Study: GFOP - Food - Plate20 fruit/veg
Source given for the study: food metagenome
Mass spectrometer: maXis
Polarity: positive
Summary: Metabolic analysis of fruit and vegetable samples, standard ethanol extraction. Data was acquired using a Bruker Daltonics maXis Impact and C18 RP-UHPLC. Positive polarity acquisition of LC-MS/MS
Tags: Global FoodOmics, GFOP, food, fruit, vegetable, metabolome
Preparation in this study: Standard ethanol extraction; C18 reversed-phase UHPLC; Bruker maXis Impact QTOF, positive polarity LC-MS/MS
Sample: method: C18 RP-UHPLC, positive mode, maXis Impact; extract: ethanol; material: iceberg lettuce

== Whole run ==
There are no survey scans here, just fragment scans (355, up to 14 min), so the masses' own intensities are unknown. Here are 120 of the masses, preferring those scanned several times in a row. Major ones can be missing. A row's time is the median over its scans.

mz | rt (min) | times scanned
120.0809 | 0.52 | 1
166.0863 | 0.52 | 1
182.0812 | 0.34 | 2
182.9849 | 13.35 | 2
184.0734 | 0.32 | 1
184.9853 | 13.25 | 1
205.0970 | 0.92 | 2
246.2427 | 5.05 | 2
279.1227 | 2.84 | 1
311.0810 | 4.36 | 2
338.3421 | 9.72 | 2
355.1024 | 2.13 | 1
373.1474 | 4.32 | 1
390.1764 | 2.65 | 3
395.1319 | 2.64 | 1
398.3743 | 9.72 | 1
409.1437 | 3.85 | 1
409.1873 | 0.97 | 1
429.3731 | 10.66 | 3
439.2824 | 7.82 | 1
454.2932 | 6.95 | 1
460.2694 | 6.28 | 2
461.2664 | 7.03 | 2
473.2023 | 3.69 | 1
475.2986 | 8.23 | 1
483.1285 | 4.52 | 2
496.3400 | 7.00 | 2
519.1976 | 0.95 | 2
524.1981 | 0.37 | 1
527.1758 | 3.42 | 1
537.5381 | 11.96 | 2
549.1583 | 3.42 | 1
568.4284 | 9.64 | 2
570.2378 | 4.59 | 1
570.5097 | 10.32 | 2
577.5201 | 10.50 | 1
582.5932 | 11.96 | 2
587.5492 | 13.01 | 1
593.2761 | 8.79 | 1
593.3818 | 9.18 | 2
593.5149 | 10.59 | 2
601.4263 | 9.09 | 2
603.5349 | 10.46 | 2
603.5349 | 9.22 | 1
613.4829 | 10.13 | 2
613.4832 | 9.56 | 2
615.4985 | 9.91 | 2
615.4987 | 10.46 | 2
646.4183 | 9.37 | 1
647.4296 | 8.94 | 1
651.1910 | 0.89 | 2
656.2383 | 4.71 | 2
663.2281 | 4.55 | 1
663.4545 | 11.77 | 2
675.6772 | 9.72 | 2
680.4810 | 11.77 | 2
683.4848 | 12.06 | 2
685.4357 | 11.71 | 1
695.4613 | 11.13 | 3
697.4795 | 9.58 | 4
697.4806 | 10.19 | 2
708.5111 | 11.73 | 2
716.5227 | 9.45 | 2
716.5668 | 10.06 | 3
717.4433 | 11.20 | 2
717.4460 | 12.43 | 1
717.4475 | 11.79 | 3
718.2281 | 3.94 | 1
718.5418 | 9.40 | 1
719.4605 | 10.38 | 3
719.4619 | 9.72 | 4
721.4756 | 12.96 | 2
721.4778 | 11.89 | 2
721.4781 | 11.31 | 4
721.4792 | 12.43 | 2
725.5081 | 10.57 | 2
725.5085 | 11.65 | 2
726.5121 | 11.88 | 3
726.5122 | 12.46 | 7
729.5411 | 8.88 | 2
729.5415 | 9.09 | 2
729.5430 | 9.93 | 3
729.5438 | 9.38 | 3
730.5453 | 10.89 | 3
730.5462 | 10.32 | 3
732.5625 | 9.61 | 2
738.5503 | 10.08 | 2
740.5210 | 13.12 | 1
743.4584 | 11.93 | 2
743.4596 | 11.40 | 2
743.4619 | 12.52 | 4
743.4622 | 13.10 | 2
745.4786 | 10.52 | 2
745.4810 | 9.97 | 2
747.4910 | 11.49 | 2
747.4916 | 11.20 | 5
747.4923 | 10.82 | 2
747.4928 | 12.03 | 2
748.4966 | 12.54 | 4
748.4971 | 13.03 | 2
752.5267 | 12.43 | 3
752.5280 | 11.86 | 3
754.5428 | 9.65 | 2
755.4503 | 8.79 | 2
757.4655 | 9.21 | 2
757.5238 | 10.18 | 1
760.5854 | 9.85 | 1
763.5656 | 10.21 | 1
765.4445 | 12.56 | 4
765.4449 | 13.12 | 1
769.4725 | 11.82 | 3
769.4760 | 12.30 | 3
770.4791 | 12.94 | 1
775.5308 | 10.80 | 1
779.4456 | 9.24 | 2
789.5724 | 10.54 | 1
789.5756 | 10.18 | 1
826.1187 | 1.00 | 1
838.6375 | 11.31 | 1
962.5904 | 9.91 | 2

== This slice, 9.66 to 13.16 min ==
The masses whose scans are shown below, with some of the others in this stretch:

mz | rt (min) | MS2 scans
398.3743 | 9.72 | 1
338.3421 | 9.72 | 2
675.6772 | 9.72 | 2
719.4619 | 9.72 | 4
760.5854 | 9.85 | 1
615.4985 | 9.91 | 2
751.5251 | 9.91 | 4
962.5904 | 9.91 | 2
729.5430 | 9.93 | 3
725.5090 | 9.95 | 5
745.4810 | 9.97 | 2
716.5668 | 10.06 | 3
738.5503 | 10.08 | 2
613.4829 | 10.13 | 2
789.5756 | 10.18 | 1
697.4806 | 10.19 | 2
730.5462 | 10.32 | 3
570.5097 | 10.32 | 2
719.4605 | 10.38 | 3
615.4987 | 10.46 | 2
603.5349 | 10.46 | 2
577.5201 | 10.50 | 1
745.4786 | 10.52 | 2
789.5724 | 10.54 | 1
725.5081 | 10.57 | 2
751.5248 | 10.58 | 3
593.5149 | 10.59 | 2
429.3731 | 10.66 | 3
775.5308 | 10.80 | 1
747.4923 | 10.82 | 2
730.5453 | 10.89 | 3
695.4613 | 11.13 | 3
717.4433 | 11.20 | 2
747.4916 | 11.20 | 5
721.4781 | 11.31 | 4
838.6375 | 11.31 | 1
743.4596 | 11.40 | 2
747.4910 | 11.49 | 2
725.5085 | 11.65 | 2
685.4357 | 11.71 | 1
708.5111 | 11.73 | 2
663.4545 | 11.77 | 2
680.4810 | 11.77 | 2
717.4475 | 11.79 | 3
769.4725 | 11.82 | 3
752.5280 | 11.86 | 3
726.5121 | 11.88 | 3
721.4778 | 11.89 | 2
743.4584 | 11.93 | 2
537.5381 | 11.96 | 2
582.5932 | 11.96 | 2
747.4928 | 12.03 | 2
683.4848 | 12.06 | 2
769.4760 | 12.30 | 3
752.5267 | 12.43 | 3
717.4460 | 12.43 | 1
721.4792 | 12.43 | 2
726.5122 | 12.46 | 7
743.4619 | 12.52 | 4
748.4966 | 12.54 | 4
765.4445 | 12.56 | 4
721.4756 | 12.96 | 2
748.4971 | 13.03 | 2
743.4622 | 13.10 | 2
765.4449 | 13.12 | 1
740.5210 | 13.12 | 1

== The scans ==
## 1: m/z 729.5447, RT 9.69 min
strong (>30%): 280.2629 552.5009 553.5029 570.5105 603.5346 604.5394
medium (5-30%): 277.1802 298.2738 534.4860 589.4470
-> Best ion formula, uncertain: C41H78O8P+. Another ion of the same compound would help confirm this.

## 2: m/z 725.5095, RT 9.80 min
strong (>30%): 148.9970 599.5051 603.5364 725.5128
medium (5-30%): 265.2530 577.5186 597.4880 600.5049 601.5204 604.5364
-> Likely formula C41H73O8P ([M+H]+, ion C41H74O8P+). This scan alone may not settle the call.
Peaks: m/z 725.5128 precursor; m/z 603.5364 C39H71O4+ (C2H3O4P lost); m/z 601.5204 C39H69O4+ (C2H5O4P lost); m/z 599.5051 C39H67O4+ (C2H7O4P lost); m/z 597.4880 C39H65O4+; m/z 577.5186 C37H69O4+ (C4H5O4P lost); m/z 265.2530 C18H33O+

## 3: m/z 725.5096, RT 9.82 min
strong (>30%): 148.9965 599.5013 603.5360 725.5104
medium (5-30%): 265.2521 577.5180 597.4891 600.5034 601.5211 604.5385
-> Likely formula C41H73O8P ([M+H]+, ion C41H74O8P+). This scan alone may not settle the call.
Peaks: m/z 725.5104 precursor; m/z 603.5360 C39H71O4+ (C2H3O4P lost); m/z 601.5211 C39H69O4+ (C2H5O4P lost); m/z 597.4891 C39H65O4+; m/z 577.5180 C37H69O4+ (C4H5O4P lost); m/z 265.2521 C18H33O+

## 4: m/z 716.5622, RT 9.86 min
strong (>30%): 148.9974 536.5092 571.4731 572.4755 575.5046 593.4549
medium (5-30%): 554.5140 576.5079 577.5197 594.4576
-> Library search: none. No confident formula.

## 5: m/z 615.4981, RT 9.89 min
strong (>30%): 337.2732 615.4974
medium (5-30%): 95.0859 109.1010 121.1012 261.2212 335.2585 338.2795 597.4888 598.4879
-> Best ion formula, uncertain: C39H67O5+.
Peaks: m/z 615.4974 precursor; m/z 597.4888 C39H65O4+ (H2O lost); m/z 337.2732 C21H37O3+; m/z 335.2585 C21H35O3+; m/z 261.2212 C18H29O+; m/z 121.1012 C9H13+; m/z 109.1010 C8H13+; m/z 95.0859 C7H11+

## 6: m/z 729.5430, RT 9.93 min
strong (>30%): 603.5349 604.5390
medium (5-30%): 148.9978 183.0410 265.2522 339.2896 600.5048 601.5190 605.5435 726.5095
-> Likely formula C41H77O8P ([M+H]+, ion C41H78O8P+).
Peaks: m/z 603.5349 C39H71O4+ (C2H7O4P lost); m/z 601.5190 C39H69O4+; m/z 339.2896 C21H39O3+; m/z 265.2522 C18H33O+; m/z 183.0410 C5H12O5P+

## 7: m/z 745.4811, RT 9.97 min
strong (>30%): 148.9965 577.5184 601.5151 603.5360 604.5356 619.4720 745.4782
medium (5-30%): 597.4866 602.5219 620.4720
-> Likely formula C41H71O8P ([M+Na]+, ion C41H71NaO8P+). This scan alone may not settle the call.
Peaks: m/z 745.4782 precursor; m/z 603.5360 C39H71O4+ (C2NaO4P lost); m/z 148.9965 C2H7NaO4P+

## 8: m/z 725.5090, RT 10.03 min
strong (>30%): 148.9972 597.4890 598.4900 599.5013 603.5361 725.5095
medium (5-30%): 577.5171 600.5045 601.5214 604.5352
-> The ion is C39H75NaO8P+. This scan alone may not settle the call.

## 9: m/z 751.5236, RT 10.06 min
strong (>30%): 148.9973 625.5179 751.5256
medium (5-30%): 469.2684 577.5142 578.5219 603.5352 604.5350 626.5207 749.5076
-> Likely formula C41H77O8P ([M+Na]+, ion C41H77NaO8P+). Likely class: Glycerophospholipids.
Peaks: m/z 751.5256 precursor; m/z 603.5352 C39H71O4+ (C2H6NaO4P lost); m/z 469.2684 C23H43NaO6P+; m/z 148.9973 C2H7NaO4P+

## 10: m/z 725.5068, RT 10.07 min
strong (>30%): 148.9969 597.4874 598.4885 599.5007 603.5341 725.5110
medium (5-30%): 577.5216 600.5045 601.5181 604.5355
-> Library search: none. No confident formula.

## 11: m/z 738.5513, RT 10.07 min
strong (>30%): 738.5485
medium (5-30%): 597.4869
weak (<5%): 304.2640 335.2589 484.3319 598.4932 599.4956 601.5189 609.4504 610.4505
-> A weak lead: HexCer 34:1;O3, C40H77NO9, [M+Na]+. Another ion of the same compound would help confirm this.
Peaks: m/z 738.5485 precursor; m/z 601.5189 C39H69O4+; m/z 335.2589 C21H35O3+; m/z 304.2640 C20H34NO+

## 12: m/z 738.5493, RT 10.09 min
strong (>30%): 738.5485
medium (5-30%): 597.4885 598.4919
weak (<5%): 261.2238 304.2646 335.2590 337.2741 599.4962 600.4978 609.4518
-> Probably HexCer 34:1;O3, C40H77NO9, as [M+Na]+. Another ion of the same compound would help confirm this.
Peaks: m/z 738.5485 precursor; m/z 597.4885 C39H65O4+; m/z 337.2741 C21H37O3+; m/z 304.2646 C20H34NO+

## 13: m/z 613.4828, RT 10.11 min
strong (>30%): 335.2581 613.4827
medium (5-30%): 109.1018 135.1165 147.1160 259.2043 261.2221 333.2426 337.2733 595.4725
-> Likely formula C39H64O5 ([M+H]+, ion C39H65O5+). Likely class: Glycerolipids.
Peaks: m/z 613.4827 precursor; m/z 595.4725 C39H63O4+ (H2O lost); m/z 337.2733 C21H37O3+; m/z 335.2581 C21H35O3+; m/z 333.2426 C21H33O3+; m/z 261.2221 C18H29O+; m/z 147.1160 C11H15+; m/z 135.1165 C10H15+; m/z 109.1018 C8H13+

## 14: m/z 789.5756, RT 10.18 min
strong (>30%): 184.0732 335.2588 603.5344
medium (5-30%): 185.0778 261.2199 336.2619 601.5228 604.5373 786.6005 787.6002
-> Best ion formula, uncertain: C42H82N2O9P+. Another ion of the same compound would help confirm this.
Peaks: m/z 603.5344 C39H71O4+ (C3H11N2O5P lost); m/z 335.2588 C21H35O3+; m/z 184.0732 C5H15NO4P+

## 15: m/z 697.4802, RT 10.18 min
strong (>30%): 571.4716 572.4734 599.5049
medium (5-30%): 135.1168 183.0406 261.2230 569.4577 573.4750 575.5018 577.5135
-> Tentatively CCC=CCC=CCC=CCCCCCCCC(=O)OC(COC(=O)CCCCCCCC=CCCCCCC)COP(=O)(O)OCC or a related isomer (C39H69O8P, [M+H]+). Likely class: Glycerophospholipids.
Peaks: m/z 599.5049 C39H67O4+ (H3PO4 lost); m/z 571.4716 C37H63O4+ (C2H7O4P lost); m/z 569.4577 C37H61O4+; m/z 135.1168 C10H15+
Ranked candidates for C39H69O8P [M+H]+: 0.17 CCC=CCC=CCC=CCCCCCCCC(=O)OC(COC(=O)CCCCCCCC=CCCCCCC)COP(=O)(O)OCC; 0.06 CCC=CCC=CCC=CCCCCCCCCCC(=O)OC(COC(=O)CCCCCCCC=CCCCC)COP(=O)(O)OCC; 0.04 CCC=CCC=CCC=CCCCCCCCC(=O)OCC(COP(=O)(O)OCC)OC(=O)CCCCCCCC=CCCCCCC (in silico); 0.73 something else

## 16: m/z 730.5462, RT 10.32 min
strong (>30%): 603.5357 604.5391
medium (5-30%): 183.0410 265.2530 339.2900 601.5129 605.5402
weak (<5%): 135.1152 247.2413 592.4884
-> Best ion formula, uncertain: C41H78O8P+. The selected precursor is its M+1 isotope peak.

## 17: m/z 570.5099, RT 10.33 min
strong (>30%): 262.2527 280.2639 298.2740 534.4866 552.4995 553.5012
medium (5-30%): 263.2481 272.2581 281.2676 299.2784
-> Likely formula C34H67NO5 ([M+H]+, ion C34H68NO5+).
Peaks: m/z 552.4995 C34H66NO4+ (H2O lost); m/z 298.2740 C18H36NO2+; m/z 280.2639 C18H34NO+; m/z 272.2581 C16H34NO2+; m/z 262.2527 C18H32N+

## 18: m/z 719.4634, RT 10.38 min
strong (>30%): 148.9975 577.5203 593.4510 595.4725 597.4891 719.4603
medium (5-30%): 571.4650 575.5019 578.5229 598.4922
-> Best ion formula, uncertain: C39H69NaO8P+.

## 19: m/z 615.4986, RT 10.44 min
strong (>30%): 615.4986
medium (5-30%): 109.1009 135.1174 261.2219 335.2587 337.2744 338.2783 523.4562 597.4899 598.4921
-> Best ion formula, uncertain: C39H67O5+.
Peaks: m/z 615.4986 precursor; m/z 337.2744 C21H37O3+; m/z 335.2587 C21H35O3+; m/z 261.2219 C18H29O+; m/z 135.1174 C10H15+; m/z 109.1009 C8H13+

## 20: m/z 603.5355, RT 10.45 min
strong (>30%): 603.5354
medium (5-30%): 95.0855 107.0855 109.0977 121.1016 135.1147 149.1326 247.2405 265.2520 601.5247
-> The ion is C39H71O4+.

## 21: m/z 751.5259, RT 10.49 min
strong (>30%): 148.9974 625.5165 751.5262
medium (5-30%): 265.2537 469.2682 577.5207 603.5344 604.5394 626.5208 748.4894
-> Likely formula C41H77O8P ([M+Na]+, ion C41H77NaO8P+). Likely class: Glycerophospholipids.
Peaks: m/z 751.5262 precursor; m/z 577.5207 C37H69O4+ (C4H8NaO4P lost); m/z 469.2682 C23H43NaO6P+; m/z 265.2537 C18H33O+; m/z 148.9974 C2H7NaO4P+

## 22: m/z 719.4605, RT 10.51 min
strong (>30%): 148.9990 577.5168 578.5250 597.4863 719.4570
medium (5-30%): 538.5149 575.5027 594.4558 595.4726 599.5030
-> Best ion formula, uncertain: C39H69NaO8P+.

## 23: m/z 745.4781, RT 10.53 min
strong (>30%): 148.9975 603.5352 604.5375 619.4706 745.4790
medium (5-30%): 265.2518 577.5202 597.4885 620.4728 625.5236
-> Likely formula C41H71O8P ([M+Na]+, ion C41H71NaO8P+).
Peaks: m/z 745.4790 precursor; m/z 603.5352 C39H71O4+ (C2NaO4P lost); m/z 597.4885 C39H65O4+ (C2H6NaO4P lost); m/z 577.5202 C37H69O4+ (C4H2NaO4P lost); m/z 265.2518 C18H33O+; m/z 148.9975 C2H7NaO4P+

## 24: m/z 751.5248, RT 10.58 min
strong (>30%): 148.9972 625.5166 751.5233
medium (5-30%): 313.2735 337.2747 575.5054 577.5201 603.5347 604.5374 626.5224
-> Likely formula C41H77O8P ([M+Na]+, ion C41H77NaO8P+). Likely class: Glycerophospholipids.
Peaks: m/z 751.5233 precursor; m/z 603.5347 C39H71O4+ (C2H6NaO4P lost); m/z 577.5201 C37H69O4+ (C4H8NaO4P lost); m/z 575.5054 C37H67O4+ (C4H10NaO4P lost); m/z 337.2747 C21H37O3+; m/z 313.2735 C19H37O3+; m/z 148.9972 C2H7NaO4P+

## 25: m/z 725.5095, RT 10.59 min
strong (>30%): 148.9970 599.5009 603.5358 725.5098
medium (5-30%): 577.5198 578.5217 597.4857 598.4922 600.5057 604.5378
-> The ion is C39H75NaO8P+. Likely class: Glycerophospholipids.
Peaks: m/z 725.5098 precursor; m/z 599.5009 C37H68NaO4+ (C2H7O4P lost); m/z 577.5198 C37H69O4+ (C2H6NaO4P lost); m/z 148.9970 C2H7NaO4P+

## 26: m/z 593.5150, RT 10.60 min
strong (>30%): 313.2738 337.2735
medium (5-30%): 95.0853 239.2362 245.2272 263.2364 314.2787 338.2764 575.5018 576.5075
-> Best ion formula, uncertain: C37H69O5+.
Peaks: m/z 337.2735 C21H37O3+; m/z 313.2738 C19H37O3+; m/z 263.2364 C18H31O+; m/z 245.2272 C18H29+; m/z 239.2362 C16H31O+; m/z 95.0853 C7H11+

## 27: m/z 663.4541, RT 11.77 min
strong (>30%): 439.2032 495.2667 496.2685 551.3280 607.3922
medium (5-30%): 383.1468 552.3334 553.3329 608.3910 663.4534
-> Tris(2,4-di-tert-butylphenyl)phosphate, C42H63O4P, [M+H]+, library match (level 2). SMILES CC(C)(C)c1ccc(OP(=O)(Oc2ccc(C(C)(C)C)cc2C(C)(C)C)Oc2ccc(C(C)(C)C)cc2C(C)(C)C)c(C(C)(C)C)c1. Compound class: Organic acids and derivatives > Organic phosphoric acids and derivatives.
Peaks: m/z 663.4534 precursor; m/z 607.3922 C38H56O4P+ (C4H8 lost); m/z 551.3280 C34H48O4P+ (C8H16 lost); m/z 495.2667 C30H40O4P+ (C12H24 lost); m/z 439.2032 C26H32O4P+

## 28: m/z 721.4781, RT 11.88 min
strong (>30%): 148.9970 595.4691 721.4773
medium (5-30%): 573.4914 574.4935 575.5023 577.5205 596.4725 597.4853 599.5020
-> Likely formula C39H71O8P ([M+Na]+, ion C39H71NaO8P+). Likely class: Glycerophospholipids.
Peaks: m/z 721.4773 precursor; m/z 599.5020 C37H68NaO4+ (C2H3O4P lost); m/z 597.4853 C37H66NaO4+ (C2H5O4P lost); m/z 577.5205 C37H69O4+ (C2H2NaO4P lost); m/z 148.9970 C2H7NaO4P+

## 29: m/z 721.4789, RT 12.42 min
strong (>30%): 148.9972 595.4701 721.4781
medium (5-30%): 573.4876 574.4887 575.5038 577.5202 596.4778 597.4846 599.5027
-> Likely formula C39H71O8P ([M+Na]+, ion C39H71NaO8P+). Likely class: Glycerophospholipids.
Peaks: m/z 721.4781 precursor; m/z 599.5027 C37H68NaO4+ (C2H3O4P lost); m/z 597.4846 C37H66NaO4+ (C2H5O4P lost); m/z 577.5202 C37H69O4+ (C2H2NaO4P lost); m/z 575.5038 C37H67O4+ (C2H4NaO4P lost); m/z 573.4876 C37H65O4+ (C2H6NaO4P lost); m/z 148.9972 C2H7NaO4P+

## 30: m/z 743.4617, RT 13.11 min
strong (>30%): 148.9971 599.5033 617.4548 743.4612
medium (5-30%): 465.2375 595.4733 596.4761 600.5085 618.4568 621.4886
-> Likely formula C41H69O8P ([M+Na]+, ion C41H69NaO8P+). Likely class: Glycerophospholipids.
Peaks: m/z 743.4612 precursor; m/z 599.5033 C39H67O4+ (C2H2NaO4P lost); m/z 595.4733 C39H63O4+ (C2H6NaO4P lost); m/z 465.2375 C23H39NaO6P+; m/z 148.9971 C2H7NaO4P+
Ranked candidates for C41H69O8P [M+Na]+: 0.52 CCC=CCC=CCC=CCCCCCCCC(=O)OCC(COP(=O)(O)OCC)OC(=O)CCCCCCCC=CCC=CCC=CCC; 0.11 CCC=CCC=CCC=CCCCCCCCCCC(=O)OC(COC(=O)CCCCCC=CCC=CCC=CCC)COP(=O)(O)OCC; 0.37 something else

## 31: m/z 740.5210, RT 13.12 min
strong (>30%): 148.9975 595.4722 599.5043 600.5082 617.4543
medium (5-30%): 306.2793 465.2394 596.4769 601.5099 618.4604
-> phosphatidylethanolamine; PE 36:4; C41H74NO8P; [M+H]+.
Peaks: m/z 617.4543 C34H66O7P+ (C7H9NO lost); m/z 599.5043 C39H67O4+ (C2H8NO4P lost); m/z 595.4722 C39H63O4+; m/z 306.2793 C20H36NO+

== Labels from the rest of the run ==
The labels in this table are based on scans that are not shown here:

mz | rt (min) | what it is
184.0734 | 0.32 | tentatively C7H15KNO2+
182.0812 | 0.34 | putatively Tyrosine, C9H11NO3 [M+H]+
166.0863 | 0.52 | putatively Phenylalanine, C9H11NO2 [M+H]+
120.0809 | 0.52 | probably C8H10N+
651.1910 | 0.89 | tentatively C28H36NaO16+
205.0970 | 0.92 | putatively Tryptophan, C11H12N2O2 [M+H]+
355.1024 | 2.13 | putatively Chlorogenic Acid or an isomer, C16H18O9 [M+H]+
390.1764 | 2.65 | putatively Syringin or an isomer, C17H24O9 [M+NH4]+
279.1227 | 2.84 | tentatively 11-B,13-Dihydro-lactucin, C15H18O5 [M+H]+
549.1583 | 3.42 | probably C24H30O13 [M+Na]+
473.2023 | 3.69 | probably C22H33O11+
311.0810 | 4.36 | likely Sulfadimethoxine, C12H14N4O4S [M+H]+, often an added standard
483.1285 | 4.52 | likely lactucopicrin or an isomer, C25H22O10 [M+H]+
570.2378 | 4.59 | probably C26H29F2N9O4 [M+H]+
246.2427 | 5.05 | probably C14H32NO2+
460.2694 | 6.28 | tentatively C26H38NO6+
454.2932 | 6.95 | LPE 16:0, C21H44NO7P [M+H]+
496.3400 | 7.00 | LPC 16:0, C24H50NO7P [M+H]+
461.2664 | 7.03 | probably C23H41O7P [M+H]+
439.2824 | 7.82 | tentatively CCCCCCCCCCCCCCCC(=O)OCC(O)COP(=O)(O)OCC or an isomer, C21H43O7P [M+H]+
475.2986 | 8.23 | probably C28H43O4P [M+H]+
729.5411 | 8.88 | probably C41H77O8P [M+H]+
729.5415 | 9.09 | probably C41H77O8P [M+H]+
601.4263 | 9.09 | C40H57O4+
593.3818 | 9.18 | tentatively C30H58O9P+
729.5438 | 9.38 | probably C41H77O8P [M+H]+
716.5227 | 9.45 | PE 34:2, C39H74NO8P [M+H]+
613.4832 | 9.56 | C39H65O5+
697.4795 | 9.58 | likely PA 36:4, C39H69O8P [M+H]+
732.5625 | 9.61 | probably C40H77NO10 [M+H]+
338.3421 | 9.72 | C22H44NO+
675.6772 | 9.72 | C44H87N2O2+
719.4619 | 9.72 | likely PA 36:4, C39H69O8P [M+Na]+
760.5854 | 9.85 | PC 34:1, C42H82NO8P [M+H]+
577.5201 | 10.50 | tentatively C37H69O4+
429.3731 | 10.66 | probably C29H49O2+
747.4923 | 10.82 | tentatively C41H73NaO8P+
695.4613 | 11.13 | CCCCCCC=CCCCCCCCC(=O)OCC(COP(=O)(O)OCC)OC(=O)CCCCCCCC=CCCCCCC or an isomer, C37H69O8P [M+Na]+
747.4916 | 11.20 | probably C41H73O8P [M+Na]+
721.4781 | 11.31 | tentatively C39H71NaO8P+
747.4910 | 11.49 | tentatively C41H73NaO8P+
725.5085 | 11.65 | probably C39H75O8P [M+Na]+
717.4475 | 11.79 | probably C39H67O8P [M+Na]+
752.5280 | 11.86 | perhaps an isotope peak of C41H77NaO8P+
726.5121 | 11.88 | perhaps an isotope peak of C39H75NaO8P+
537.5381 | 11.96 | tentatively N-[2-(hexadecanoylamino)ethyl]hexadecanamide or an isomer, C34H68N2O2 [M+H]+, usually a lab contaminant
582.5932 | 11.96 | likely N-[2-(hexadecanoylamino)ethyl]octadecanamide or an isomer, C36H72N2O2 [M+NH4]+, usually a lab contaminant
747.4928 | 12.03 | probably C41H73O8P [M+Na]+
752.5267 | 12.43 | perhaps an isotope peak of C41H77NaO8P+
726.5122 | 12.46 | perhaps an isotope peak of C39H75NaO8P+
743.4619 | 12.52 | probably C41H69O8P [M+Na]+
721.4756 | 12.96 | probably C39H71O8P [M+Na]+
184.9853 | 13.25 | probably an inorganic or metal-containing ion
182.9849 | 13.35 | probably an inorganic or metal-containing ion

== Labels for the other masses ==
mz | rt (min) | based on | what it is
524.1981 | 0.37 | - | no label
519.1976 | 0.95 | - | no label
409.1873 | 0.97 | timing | probably [2M+H]+ of the molecule that gives 205.0970 (putatively Tryptophan)
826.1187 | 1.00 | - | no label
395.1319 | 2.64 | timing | probably [M+Na]+ of the molecule that gives 390.1764 (putatively Syringin or an isomer)
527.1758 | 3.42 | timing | probably [M+H]+ of the molecule that gives 549.1583 (C24H30O13)
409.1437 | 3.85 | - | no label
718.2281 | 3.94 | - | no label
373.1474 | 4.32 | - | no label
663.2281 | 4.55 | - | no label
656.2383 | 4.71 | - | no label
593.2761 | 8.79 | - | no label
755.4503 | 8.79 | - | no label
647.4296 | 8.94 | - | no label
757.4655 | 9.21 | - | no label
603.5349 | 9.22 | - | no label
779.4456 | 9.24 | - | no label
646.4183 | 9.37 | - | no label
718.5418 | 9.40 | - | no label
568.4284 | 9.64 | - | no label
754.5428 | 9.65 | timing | probably [M+Na]+ of the molecule that gives 732.5625 (C40H77NO10)
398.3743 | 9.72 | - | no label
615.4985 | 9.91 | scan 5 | tentatively C39H67O5+
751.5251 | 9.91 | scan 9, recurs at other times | probably C41H77O8P [M+Na]+ (perhaps background, or a peak's tail)
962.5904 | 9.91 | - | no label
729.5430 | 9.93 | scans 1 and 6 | probably C41H77O8P [M+H]+
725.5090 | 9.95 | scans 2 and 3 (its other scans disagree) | probably C41H73O8P [M+H]+
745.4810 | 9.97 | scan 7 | probably C41H71O8P [M+Na]+
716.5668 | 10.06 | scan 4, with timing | probably [M+H]+ of the molecule that gives 738.5503 (likely HexCer 34:1;O3)
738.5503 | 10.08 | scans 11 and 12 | likely HexCer 34:1;O3, C40H77NO9 [M+Na]+
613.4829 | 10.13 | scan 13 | probably C39H64O5 [M+H]+
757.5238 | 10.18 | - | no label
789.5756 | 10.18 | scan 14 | tentatively C42H82N2O9P+
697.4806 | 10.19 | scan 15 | tentatively CCC=CCC=CCC=CCCCCCCCC(=O)OC(COC(=O)CCCCCCCC=CCCCCCC)COP(=O)(O)OCC or an isomer, C39H69O8P [M+H]+
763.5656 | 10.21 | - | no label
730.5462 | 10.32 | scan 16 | perhaps an isotope peak of C41H78O8P+
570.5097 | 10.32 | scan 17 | probably C34H67NO5 [M+H]+
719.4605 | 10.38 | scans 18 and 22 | tentatively C39H69NaO8P+
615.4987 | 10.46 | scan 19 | tentatively C39H67O5+
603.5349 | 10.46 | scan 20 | probably C39H71O4+
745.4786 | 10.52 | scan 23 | probably C41H71O8P [M+Na]+
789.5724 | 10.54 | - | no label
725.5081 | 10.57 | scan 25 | C39H75NaO8P+
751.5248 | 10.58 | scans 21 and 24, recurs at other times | probably C41H77O8P [M+Na]+ (perhaps background, or a peak's tail)
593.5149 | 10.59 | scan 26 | tentatively C37H69O5+
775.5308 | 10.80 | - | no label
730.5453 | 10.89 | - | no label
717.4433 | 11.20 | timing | probably [M+2Na-H]+ of the molecule that gives 695.4613 (C37H69O8P)
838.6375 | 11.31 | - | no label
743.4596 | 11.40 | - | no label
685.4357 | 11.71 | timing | probably [M+Na]+ of the molecule that gives 663.4545 (putatively Tris(2,4-di-tert-butylphenyl)phosphate), usually a lab contaminant
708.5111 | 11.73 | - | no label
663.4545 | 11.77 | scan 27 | putatively Tris(2,4-di-tert-butylphenyl)phosphate, C42H63O4P [M+H]+, usually a lab contaminant
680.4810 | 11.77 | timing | probably [M+NH4]+ of the molecule that gives 663.4545 (putatively Tris(2,4-di-tert-butylphenyl)phosphate), usually a lab contaminant
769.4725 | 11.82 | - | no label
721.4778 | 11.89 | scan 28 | probably C39H71O8P [M+Na]+
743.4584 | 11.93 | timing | probably [M+2Na-H]+ of the molecule that gives 721.4778 (C39H71O8P)
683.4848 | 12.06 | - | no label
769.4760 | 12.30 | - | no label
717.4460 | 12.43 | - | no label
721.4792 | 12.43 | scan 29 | probably C39H71O8P [M+Na]+
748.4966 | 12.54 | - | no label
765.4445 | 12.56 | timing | probably [M+2Na-H]+ of the molecule that gives 743.4619 (C41H69O8P)
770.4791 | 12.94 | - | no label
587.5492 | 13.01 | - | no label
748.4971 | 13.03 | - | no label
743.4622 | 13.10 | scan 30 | probably C41H69O8P [M+Na]+
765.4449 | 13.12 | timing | probably [M+2Na-H]+ of the molecule that gives 743.4622 (C41H69O8P)
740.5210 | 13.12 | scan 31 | PE 36:4, C41H74NO8P [M+H]+

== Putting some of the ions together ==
- At 0.92 min, 2 masses probably come from one molecule, putatively Tryptophan (C11H12N2O2): 205.0970 [M+H]+ and 409.1873 [2M+H]+.
- At 2.65 min, 2 masses probably come from one molecule, putatively Syringin or an isomer (C17H24O9): 390.1764 [M+NH4]+ and 395.1319 [M+Na]+.
- At 3.42 min, 2 masses probably come from one molecule, C24H30O13: 549.1583 [M+Na]+ and 527.1758 [M+H]+.
- At 9.61 min, 2 masses probably come from one molecule, C40H77NO10: 732.5625 [M+H]+ and 754.5428 [M+Na]+.
- At 10.08 min, 2 masses probably come from one molecule, likely HexCer 34:1;O3 (C40H77NO9): 738.5503 [M+Na]+ and 716.5668 [M+H]+.
- At 11.13 min, 2 masses probably come from one molecule, CCCCCCC=CCCCCCCCC(=O)OCC(COP(=O)(O)OCC)OC(=O)CCCCCCCC=CCCCCCC or an isomer (C37H69O8P): 695.4613 [M+Na]+ and 717.4433 [M+2Na-H]+.
- At 11.77 min, 3 masses probably come from one molecule, putatively Tris(2,4-di-tert-butylphenyl)phosphate (C42H63O4P), usually a lab contaminant: 663.4545 [M+H]+, 685.4357 [M+Na]+ and 680.4810 [M+NH4]+.
- At 11.89 min, 2 masses probably come from one molecule, C39H71O8P: 721.4778 [M+Na]+ and 743.4584 [M+2Na-H]+.
- At 12.52 min, 2 masses probably come from one molecule, C41H69O8P: 743.4619 [M+Na]+ and 765.4445 [M+2Na-H]+.
- At 13.10 min, 2 masses probably come from one molecule, C41H69O8P: 743.4622 [M+Na]+ and 765.4449 [M+2Na-H]+.